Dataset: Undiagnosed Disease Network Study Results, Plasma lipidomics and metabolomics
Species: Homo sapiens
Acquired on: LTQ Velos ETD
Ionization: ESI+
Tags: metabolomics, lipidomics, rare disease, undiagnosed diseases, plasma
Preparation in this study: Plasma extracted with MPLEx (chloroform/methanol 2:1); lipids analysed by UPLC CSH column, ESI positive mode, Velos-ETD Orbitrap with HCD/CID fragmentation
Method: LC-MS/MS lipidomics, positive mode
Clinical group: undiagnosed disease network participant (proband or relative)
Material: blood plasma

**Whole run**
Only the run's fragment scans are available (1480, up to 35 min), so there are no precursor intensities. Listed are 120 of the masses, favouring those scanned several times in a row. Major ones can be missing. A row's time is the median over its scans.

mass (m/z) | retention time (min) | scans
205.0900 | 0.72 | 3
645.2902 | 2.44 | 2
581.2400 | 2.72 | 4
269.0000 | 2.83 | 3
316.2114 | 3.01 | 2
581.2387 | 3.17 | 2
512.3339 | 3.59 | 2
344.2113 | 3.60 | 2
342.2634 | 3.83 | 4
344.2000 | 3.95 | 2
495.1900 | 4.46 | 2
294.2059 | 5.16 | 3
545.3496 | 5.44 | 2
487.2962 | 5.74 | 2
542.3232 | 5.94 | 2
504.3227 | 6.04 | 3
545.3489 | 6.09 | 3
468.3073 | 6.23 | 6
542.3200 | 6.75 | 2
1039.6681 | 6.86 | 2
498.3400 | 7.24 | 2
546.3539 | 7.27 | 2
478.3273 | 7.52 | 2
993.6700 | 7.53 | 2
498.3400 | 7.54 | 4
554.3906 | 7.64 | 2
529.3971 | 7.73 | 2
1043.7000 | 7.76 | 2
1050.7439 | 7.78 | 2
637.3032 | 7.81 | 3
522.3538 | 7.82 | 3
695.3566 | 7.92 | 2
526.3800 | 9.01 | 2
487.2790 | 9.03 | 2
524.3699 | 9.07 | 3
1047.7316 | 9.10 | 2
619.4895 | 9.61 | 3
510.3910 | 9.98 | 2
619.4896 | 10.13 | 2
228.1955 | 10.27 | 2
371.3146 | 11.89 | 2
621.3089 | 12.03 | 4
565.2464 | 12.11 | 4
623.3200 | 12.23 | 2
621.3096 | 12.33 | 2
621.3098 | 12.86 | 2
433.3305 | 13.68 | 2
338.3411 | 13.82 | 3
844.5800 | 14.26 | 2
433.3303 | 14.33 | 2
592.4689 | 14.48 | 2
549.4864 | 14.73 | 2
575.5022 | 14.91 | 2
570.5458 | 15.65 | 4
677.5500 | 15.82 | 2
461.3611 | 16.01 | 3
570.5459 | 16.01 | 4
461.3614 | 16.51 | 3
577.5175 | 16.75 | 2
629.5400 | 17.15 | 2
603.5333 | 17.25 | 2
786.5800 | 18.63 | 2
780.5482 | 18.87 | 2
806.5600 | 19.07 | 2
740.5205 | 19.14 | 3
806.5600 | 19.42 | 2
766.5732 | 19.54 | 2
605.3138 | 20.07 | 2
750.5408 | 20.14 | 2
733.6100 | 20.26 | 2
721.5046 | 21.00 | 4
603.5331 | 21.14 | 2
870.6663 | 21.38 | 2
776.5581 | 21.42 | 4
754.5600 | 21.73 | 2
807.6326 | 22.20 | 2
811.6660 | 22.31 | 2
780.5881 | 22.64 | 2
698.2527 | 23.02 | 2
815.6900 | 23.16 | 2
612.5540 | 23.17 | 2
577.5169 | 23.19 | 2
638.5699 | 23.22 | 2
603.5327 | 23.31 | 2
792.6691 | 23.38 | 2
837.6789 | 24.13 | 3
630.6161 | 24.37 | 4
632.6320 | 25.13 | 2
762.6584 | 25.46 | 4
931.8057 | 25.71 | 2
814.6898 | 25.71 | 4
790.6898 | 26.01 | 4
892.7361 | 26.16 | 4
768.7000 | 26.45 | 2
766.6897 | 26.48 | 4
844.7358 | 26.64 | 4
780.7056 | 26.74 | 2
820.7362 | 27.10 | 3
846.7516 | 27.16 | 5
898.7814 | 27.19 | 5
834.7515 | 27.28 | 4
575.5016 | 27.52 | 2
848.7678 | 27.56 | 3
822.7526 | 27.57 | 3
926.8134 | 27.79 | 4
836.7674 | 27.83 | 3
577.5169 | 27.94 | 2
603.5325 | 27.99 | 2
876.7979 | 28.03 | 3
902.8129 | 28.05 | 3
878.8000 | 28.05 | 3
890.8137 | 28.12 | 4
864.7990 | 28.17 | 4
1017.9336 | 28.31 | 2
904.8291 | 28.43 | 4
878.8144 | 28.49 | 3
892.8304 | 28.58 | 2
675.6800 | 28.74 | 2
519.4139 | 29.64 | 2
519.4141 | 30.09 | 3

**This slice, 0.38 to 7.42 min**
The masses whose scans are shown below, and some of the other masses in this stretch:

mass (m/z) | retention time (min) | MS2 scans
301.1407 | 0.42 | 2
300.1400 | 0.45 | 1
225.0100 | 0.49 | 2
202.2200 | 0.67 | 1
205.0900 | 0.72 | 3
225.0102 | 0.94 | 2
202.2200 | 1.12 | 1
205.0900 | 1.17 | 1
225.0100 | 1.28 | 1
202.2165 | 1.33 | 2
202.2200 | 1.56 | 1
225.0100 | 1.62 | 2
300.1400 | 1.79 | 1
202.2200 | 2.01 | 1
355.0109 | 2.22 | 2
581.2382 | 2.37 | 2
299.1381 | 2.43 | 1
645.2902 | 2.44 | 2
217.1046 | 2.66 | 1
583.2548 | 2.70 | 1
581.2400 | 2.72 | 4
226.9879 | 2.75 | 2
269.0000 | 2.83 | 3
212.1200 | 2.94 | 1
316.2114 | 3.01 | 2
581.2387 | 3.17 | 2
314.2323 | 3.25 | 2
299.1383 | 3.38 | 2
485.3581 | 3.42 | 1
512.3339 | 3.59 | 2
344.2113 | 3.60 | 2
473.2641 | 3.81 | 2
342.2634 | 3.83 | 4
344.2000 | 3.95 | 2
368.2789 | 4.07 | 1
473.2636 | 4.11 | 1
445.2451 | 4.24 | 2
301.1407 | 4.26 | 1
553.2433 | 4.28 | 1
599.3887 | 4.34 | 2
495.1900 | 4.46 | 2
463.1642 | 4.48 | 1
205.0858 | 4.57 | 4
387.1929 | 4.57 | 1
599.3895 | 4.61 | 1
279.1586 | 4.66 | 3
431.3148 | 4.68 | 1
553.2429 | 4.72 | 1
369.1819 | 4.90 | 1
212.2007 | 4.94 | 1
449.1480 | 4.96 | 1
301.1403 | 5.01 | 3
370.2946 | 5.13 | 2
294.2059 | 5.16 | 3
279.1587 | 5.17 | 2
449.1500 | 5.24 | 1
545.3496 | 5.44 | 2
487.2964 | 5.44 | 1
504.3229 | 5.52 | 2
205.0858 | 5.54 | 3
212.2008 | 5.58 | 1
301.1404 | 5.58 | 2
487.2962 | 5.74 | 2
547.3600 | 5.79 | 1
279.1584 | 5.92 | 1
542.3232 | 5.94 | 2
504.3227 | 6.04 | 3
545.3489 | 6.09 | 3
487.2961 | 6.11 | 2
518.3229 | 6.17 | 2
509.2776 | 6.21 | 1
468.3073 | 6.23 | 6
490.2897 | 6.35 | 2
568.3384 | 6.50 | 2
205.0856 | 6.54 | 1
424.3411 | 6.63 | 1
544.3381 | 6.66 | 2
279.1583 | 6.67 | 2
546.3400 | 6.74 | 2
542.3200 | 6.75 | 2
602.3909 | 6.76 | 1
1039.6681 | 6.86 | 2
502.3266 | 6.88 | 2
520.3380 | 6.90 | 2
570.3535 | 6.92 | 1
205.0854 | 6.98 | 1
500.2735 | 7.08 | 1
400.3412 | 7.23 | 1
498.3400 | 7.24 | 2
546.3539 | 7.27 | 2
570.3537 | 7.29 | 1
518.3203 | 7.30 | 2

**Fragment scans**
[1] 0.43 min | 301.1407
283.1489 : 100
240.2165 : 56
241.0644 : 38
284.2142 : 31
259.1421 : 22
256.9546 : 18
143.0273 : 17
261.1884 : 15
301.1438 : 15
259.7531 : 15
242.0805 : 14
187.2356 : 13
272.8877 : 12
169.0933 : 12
Best ion formula, uncertain: C16H22NaO4+. Another ion of the same compound would help confirm this. Some main peaks are unassigned, so the spectrum may be mixed.

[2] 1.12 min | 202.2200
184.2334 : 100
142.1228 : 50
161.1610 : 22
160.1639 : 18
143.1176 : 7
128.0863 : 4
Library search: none. No confident formula.

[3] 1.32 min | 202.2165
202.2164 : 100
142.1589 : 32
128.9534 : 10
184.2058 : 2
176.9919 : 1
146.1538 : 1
Fragment formulas: 184.2058 C12H26N+, 142.1589 C9H20N+. Ion C12H28NO+, likely [M+H]+ of C12H27NO; structure open. (p = 0.86)

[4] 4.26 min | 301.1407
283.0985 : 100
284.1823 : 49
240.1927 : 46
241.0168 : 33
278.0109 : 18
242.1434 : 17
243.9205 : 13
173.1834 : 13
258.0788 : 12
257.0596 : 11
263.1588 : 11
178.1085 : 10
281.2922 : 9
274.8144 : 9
Ion formula C16H22NaO4+; adduct and structure open. Another ion of the same compound would help confirm this. Some main peaks are unassigned, so the spectrum may be mixed.

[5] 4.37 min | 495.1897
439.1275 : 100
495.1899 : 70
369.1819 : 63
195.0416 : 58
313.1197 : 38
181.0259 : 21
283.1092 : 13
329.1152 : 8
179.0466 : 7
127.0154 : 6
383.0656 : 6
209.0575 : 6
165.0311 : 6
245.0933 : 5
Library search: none. Tentative formulas, best first: C21H37O9P2+, score 0.82. Top candidate: [M+H]+ of C21H36O9P2. If C21H37O9P2+: assigned ions: 439.1275 C17H29O9P2+, 369.1819 C19H30O5P+, 195.0416 C6H12O5P+. Mass differences fit C4H8 to 439.1275.

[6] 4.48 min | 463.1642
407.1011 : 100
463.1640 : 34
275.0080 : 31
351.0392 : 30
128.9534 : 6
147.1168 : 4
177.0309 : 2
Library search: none. Tentative formulas, best first: C29H23N2O4+, score 0.55; C17H33N2NaO7PS+, score 0.08. Top candidate: [M+H]+ of C29H22N2O4.

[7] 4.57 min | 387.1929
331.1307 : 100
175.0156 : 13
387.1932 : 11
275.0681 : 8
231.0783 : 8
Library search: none. Tentative formulas, best first: C19H32O6P+, score 0.12. Mass differences fit C4H8 to 331.1307.

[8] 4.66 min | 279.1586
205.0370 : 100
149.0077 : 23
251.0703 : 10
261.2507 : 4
Ion formula C16H23O4+; adduct and structure open. A better scan would help confirm this. Some main peaks are unassigned, so the spectrum may be mixed.

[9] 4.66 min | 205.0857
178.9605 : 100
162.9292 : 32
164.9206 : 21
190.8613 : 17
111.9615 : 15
Likely inorganic or metal-containing ion. A better scan would help confirm this. (p = 0.78)

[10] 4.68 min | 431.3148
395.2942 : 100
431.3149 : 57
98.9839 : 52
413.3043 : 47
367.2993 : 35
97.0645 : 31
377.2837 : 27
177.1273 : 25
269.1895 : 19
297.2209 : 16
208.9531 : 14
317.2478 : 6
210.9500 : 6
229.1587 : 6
Fragments: 413.3043 C27H41O3+, 395.2942 C27H39O2+. Likely CC(CCCC(C)C1CCC2C3C(O)CC4=CC(=O)CCC4(C)C3CCC12C)C(=O)O (C27H42O4, [M+H]+). (p = 0.86). Likely class: Steroids and steroid derivatives.
Candidates for C27H42O4 [M+H]+, with the chance of each: 0.86 CC(CCCC(C)C1CCC2C3C(O)CC4=CC(=O)CCC4(C)C3CCC12C)C(=O)O; 0.03 CC(CCCC(C)C1C(O)CC2C3CC=C4CC(=O)CCC4(C)C3CCC21C)C(=O)O; 0.11 something else

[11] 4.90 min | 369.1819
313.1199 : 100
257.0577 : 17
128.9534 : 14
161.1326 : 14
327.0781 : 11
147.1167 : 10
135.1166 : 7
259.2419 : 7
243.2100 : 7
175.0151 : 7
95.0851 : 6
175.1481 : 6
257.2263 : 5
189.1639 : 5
Peaks explained: 161.1326 C12H17+, 147.1167 C11H15+. Best ion formula, uncertain: C21H25N2O4+.

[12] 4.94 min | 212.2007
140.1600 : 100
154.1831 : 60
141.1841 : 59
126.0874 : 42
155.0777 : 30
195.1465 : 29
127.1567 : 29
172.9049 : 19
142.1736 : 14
Best ion formula, uncertain: C13H26NO+. Some main peaks are unassigned, so the spectrum may be mixed.

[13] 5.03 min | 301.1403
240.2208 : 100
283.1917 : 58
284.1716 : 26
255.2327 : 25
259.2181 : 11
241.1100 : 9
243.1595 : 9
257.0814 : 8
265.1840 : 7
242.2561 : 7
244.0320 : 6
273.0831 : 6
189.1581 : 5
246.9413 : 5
Ion formula C16H22NaO4+; adduct and structure open. Another ion of the same compound would help confirm this. Some main peaks are unassigned, so the spectrum may be mixed.

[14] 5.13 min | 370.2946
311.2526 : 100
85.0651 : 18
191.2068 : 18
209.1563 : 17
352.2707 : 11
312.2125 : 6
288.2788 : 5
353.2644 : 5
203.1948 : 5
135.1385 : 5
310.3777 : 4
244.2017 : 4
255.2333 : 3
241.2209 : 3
Best ion formula, uncertain: C21H40NO4+. Some main peaks are unassigned, so the spectrum may be mixed.

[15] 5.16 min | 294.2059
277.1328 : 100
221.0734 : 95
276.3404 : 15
Best ion formula, uncertain: C17H28NO3+. A better scan would help confirm this. Some main peaks are unassigned, so the spectrum may be mixed.

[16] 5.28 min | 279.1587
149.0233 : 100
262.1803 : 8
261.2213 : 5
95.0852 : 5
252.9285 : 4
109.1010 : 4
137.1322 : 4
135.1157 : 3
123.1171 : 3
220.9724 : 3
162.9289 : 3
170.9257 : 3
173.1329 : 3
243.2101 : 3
Assigned ions: 149.0233 C8H5O3+, 95.0852 C7H11+. Ion C16H23O4+, likely [M+H]+ of C16H22O4; structure open. (p = 0.95)

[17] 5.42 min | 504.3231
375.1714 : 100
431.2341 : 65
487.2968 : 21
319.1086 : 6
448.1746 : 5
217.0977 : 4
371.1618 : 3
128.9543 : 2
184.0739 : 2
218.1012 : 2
Assigned ions: 487.2968 C29H44O4P+, 431.2341 C25H36O4P+, 375.1714 C21H28O4P+, 319.1086 C17H20O4P+. Best ion formula, uncertain: C29H47NO4P+. (p = 0.59).
Candidates for C29H43O4P [M+NH4]+, with the chance of each: 0.47 CC(C)(C)c1cc2c(c(C(C)(C)C)c1)OP(=O)(O)Oc1c(cc(C(C)(C)C)cc1C(C)(C)C)C2; 0.53 something else

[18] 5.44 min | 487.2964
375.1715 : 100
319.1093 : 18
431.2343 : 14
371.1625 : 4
Assigned product ions: 431.2343 C25H36O4P+, 375.1715 C21H28O4P+, 319.1093 C17H20O4P+. Tentatively CC(C)(C)c1cc2c(c(C(C)(C)C)c1)OP(=O)(O)Oc1c(cc(C(C)(C)C)cc1C(C)(C)C)C2 (C29H43O4P, [M+H]+). (p = 0.52). Likely class: Organic phosphoric acids and derivatives.
Candidates for C29H43O4P [M+H]+, with the chance of each: 0.52 CC(C)(C)c1cc2c(c(C(C)(C)C)c1)OP(=O)(O)Oc1c(cc(C(C)(C)C)cc1C(C)(C)C)C2; 0.48 something else

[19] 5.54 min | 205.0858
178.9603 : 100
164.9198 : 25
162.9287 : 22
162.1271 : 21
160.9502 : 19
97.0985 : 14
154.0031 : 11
Likely inorganic or metal-containing ion. (p = 0.80)

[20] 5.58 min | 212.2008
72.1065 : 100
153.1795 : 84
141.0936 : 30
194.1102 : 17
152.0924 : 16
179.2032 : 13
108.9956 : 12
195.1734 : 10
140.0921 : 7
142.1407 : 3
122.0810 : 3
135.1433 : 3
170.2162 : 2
Best ion formula, uncertain: C13H26NO+. A better scan would help confirm this. Some main peaks are unassigned, so the spectrum may be mixed.

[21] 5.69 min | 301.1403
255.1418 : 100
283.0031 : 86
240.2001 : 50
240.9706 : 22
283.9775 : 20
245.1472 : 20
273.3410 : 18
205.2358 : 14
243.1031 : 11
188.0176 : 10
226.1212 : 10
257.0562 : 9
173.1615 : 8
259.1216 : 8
Ion formula C16H22NaO4+; adduct and structure open. Another ion of the same compound would help confirm this. Some main peaks are unassigned, so the spectrum may be mixed.

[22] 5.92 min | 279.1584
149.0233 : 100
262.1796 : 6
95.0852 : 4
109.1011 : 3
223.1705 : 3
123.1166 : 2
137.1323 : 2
Peaks explained: 149.0233 C8H5O3+, 95.0852 C7H11+. Tentatively Dibutyl phthalate, CCCCOC(=O)c1ccccc1C(=O)OCCCC or a related isomer (C16H22O4, [M+H]+). (p = 0.51) Likely class: Benzene and substituted derivatives.

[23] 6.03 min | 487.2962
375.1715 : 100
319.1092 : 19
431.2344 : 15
Peaks explained: 431.2344 C25H36O4P+, 375.1715 C21H28O4P+, 319.1092 C17H20O4P+. Tentatively CC(C)(C)c1cc2c(c(C(C)(C)C)c1)OP(=O)(O)Oc1c(cc(C(C)(C)C)cc1C(C)(C)C)C2 (C29H43O4P, [M+H]+). (p = 0.54). Likely class: Organic phosphoric acids and derivatives.
Candidates for C29H43O4P [M+H]+, with the chance of each: 0.54 CC(C)(C)c1cc2c(c(C(C)(C)C)c1)OP(=O)(O)Oc1c(cc(C(C)(C)C)cc1C(C)(C)C)C2; 0.04 CC(C)(C)c1ccc2c(C(C)(C)C)c1Cc1c(C(C)(C)C)ccc(c1C(C)(C)C)OP(=O)(O)O2; 0.04 COP1(=O)Oc2c(cc(C(C)(C)C)cc2C(C)(C)C)-c2cc(C(C)(C)C)cc(C(C)(C)C)c2O1; 0.04 CC(C)(C)c1cc2c(c(C(C)(C)C)c1)Cc1c(cc(C(C)(C)C)cc1C(C)(C)C)OP(=O)(O)O2; 0.34 something else

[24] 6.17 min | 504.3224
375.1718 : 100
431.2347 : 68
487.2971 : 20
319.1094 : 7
Comes out with scan 23, and together they fit one molecule, C29H43O4P, as [M+H]+ there and [M+NH4]+ here. That would make the ion C29H47NO4P+.
Candidates for C29H43O4P [M+NH4]+, with the chance of each: 0.47 CC(C)(C)c1cc2c(c(C(C)(C)C)c1)OP(=O)(O)Oc1c(cc(C(C)(C)C)cc1C(C)(C)C)C2; 0.53 something else

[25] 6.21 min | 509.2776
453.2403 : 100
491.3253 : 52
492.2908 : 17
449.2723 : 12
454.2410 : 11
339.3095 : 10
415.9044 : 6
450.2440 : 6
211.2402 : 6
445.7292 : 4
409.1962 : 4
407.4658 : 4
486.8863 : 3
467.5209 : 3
Ion formula C29H43NaO4P+; adduct and structure open. Another ion of the same compound would help confirm this.

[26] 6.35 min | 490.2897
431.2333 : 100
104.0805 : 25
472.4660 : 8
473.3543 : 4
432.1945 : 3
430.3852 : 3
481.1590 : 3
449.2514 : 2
Ion formula C22H46NNaO7P+; adduct and structure open. A better scan would help confirm this. Some main peaks are unassigned, so the spectrum may be mixed.

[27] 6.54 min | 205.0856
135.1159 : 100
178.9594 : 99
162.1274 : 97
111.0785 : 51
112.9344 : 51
Best ion formula, uncertain: C12H13O3+. A better scan would help confirm this.

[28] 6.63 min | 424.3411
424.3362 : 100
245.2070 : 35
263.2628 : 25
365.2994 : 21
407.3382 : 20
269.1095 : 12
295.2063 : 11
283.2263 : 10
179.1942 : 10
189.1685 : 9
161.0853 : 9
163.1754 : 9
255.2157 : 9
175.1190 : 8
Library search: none. No confident formula.

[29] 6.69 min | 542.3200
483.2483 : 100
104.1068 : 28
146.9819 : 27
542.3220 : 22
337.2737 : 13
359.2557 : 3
Assigned ions: 483.2483 C23H41NaO7P+, 337.2737 C21H37O3+, 146.9819 C2H5NaO4P+, 104.1068 C5H14NO+. Ion C26H50NNaO7P+, likely [M+Na]+ of C26H50NO7P; structure open. (p = 0.99) Likely class: Glycerophospholipids.

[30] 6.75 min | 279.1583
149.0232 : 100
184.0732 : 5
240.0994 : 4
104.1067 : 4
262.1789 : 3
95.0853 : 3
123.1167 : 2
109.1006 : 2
Tentatively Dibutyl phthalate, CCCCOC(=O)c1ccccc1C(=O)OCCCC or a related isomer (C16H22O4, [M+H]+). (p = 0.51) Likely class: Benzene and substituted derivatives.

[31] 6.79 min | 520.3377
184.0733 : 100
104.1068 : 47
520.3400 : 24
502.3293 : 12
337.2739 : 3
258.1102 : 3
Assigned ions: 502.3293 C26H49NO6P+, 184.0733 C5H15NO4P+, 104.1068 C5H14NO+. Level 3: LPC 18:2 | C26H50NO7P | [M+H]+.

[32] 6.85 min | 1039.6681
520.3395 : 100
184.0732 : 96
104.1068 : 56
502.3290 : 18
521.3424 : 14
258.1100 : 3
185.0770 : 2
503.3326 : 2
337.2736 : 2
Appears at about the same time as scan 31, and together they fit one molecule, C26H50NO7P, as [M+H]+ there and [2M+H]+ here. The ion is then C52H101N2O14P2+.

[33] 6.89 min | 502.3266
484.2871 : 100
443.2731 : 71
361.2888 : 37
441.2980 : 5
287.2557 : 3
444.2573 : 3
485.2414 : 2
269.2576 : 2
Best ion formula, uncertain: C26H49NO6P+. A better scan would help confirm this. Some main peaks are unassigned, so the spectrum may be mixed.

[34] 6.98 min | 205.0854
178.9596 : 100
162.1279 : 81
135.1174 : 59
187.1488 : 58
Best ion formula, uncertain: C12H13O3+. A better scan would help confirm this.

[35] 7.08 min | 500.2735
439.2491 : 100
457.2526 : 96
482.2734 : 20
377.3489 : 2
Ion formula C23H44NNaO7P+; adduct and structure open. A better scan would help confirm this.

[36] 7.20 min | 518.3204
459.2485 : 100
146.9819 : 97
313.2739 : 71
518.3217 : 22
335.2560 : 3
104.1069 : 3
Fragment formulas: 459.2485 C21H41NaO7P+, 146.9819 C2H5NaO4P+. Tentatively the lipid LPC 16:0 (C24H50NO7P, [M+Na]+). (p = 0.64)

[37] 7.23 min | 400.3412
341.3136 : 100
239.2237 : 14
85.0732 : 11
Ion formula C23H46NO4+; adduct and structure open. A better scan would help confirm this. Some main peaks are unassigned, so the spectrum may be mixed.

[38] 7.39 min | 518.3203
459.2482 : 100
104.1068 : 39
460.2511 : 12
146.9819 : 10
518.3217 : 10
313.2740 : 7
Fragments: 459.2482 C21H41NaO7P+, 313.2740 C19H37O3+, 146.9819 C2H5NaO4P+, 104.1068 C5H14NO+. Likely the lipid LPC 16:0 (C24H50NO7P, [M+Na]+). (p = 0.72)

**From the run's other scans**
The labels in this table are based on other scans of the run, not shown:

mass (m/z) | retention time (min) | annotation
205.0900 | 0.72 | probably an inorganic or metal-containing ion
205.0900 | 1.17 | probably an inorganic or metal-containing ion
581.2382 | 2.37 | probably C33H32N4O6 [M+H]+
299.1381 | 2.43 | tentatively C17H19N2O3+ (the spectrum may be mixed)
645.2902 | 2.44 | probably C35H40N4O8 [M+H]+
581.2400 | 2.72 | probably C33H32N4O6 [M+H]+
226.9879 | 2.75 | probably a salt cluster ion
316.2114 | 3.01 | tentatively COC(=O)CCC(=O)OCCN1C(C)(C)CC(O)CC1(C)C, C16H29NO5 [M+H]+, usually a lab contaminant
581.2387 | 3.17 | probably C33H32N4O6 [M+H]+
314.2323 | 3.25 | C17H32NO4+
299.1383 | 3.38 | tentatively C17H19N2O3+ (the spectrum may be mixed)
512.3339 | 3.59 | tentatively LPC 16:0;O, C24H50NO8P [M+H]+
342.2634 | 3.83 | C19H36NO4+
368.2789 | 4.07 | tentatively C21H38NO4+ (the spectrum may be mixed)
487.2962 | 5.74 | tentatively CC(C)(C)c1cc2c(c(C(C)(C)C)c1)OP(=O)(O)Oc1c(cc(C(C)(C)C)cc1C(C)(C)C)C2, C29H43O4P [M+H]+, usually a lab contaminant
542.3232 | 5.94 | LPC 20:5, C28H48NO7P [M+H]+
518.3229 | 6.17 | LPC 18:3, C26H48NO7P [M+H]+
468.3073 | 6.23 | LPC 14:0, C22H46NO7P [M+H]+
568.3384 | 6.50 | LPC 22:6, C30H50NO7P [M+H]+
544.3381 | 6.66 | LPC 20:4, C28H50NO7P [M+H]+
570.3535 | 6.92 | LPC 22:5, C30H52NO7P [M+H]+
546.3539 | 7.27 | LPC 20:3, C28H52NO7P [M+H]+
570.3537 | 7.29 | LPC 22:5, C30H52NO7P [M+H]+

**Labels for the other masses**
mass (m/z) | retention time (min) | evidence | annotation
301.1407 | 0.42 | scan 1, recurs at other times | tentatively C16H22NaO4+ (the spectrum may be mixed) (perhaps background, or a peak's tail)
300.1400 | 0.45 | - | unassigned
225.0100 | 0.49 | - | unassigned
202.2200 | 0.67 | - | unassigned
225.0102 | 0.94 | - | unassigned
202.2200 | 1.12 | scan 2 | unassigned
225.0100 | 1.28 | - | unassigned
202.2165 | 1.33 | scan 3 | probably C12H27NO [M+H]+
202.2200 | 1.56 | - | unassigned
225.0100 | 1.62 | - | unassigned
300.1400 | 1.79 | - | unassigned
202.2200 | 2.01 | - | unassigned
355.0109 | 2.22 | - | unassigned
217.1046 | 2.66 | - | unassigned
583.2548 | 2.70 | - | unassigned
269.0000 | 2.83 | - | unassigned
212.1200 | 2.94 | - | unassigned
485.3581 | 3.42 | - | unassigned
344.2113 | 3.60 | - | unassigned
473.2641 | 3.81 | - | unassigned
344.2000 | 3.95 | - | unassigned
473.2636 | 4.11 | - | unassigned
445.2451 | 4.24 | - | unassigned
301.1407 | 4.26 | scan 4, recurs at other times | probably C16H22NaO4+ (the spectrum may be mixed) (perhaps background, or a peak's tail)
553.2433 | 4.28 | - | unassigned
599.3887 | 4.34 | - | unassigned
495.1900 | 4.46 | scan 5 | unassigned
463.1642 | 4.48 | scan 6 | unassigned
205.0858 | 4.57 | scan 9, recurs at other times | probably an inorganic or metal-containing ion (perhaps background, or a peak's tail)
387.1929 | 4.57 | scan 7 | unassigned
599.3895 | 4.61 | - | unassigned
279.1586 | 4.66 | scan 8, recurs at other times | probably C16H23O4+ (the spectrum may be mixed) (perhaps background, or a peak's tail)
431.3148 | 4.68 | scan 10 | likely CC(CCCC(C)C1CCC2C3C(O)CC4=CC(=O)CCC4(C)C3CCC12C)C(=O)O, C27H42O4 [M+H]+
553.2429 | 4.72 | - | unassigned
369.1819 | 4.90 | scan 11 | tentatively C21H25N2O4+
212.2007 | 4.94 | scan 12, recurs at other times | tentatively C13H26NO+ (the spectrum may be mixed) (perhaps background, or a peak's tail)
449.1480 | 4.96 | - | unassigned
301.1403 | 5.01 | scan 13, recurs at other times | probably C16H22NaO4+ (the spectrum may be mixed) (perhaps background, or a peak's tail)
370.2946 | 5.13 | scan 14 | tentatively C21H40NO4+ (the spectrum may be mixed)
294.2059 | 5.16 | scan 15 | tentatively C17H28NO3+ (the spectrum may be mixed)
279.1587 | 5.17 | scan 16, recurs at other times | probably C16H22O4 [M+H]+ (perhaps background, or a peak's tail)
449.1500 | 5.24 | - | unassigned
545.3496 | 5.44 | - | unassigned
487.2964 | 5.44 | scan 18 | tentatively CC(C)(C)c1cc2c(c(C(C)(C)C)c1)OP(=O)(O)Oc1c(cc(C(C)(C)C)cc1C(C)(C)C)C2, C29H43O4P [M+H]+, usually a lab contaminant
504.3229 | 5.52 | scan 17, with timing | probably [M+NH4]+ of the molecule that gives 487.2964 (C29H43O4P), usually a lab contaminant
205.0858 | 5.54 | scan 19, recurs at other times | probably an inorganic or metal-containing ion (perhaps background, or a peak's tail)
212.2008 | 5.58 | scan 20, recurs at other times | tentatively C13H26NO+ (the spectrum may be mixed) (perhaps background, or a peak's tail)
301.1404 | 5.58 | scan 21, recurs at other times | probably C16H22NaO4+ (the spectrum may be mixed) (perhaps background, or a peak's tail)
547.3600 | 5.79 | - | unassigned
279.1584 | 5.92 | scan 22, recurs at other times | tentatively Dibutyl phthalate or an isomer, C16H22O4 [M+H]+, usually a lab contaminant (perhaps background, or a peak's tail)
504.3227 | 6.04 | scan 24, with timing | probably [M+NH4]+ of the molecule that gives 487.2961 (C29H43O4P), usually a lab contaminant
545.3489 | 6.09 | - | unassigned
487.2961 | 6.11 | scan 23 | tentatively CC(C)(C)c1cc2c(c(C(C)(C)C)c1)OP(=O)(O)Oc1c(cc(C(C)(C)C)cc1C(C)(C)C)C2, C29H43O4P [M+H]+, usually a lab contaminant
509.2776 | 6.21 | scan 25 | probably C29H43NaO4P+
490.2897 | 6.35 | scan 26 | probably C22H46NNaO7P+ (the spectrum may be mixed)
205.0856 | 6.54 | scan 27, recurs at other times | tentatively C12H13O3+ (perhaps background, or a peak's tail)
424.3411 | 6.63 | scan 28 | unassigned
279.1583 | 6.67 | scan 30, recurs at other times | tentatively Dibutyl phthalate or an isomer, C16H22O4 [M+H]+, usually a lab contaminant (perhaps background, or a peak's tail)
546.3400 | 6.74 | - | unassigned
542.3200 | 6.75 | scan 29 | probably C26H50NO7P [M+Na]+
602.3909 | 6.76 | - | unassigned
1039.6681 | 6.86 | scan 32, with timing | probably [2M+H]+ of the molecule that gives 520.3380 (LPC 18:2)
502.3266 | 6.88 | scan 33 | tentatively C26H49NO6P+ (the spectrum may be mixed)
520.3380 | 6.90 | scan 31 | LPC 18:2, C26H50NO7P [M+H]+
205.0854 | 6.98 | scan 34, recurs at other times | tentatively C12H13O3+ (perhaps background, or a peak's tail)
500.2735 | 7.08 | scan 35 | probably C23H44NNaO7P+
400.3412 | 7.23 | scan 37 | probably C23H46NO4+ (the spectrum may be mixed)
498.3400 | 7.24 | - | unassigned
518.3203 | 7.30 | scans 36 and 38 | likely LPC 16:0, C24H50NO7P [M+Na]+

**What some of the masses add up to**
- At 5.44 min, 2 masses probably come from one molecule, tentatively CC(C)(C)c1cc2c(c(C(C)(C)C)c1)OP(=O)(O)Oc1c(cc(C(C)(C)C)cc1C(C)(C)C)C2 (C29H43O4P), usually a lab contaminant: 487.2964 [M+H]+ and 504.3229 [M+NH4]+.
- At 6.11 min, 2 masses probably come from one molecule, tentatively CC(C)(C)c1cc2c(c(C(C)(C)C)c1)OP(=O)(O)Oc1c(cc(C(C)(C)C)cc1C(C)(C)C)C2 (C29H43O4P), usually a lab contaminant: 487.2961 [M+H]+ and 504.3227 [M+NH4]+.
- At 6.90 min, 2 masses probably come from one molecule, LPC 18:2 (C26H50NO7P): 520.3380 [M+H]+ and 1039.6681 [2M+H]+.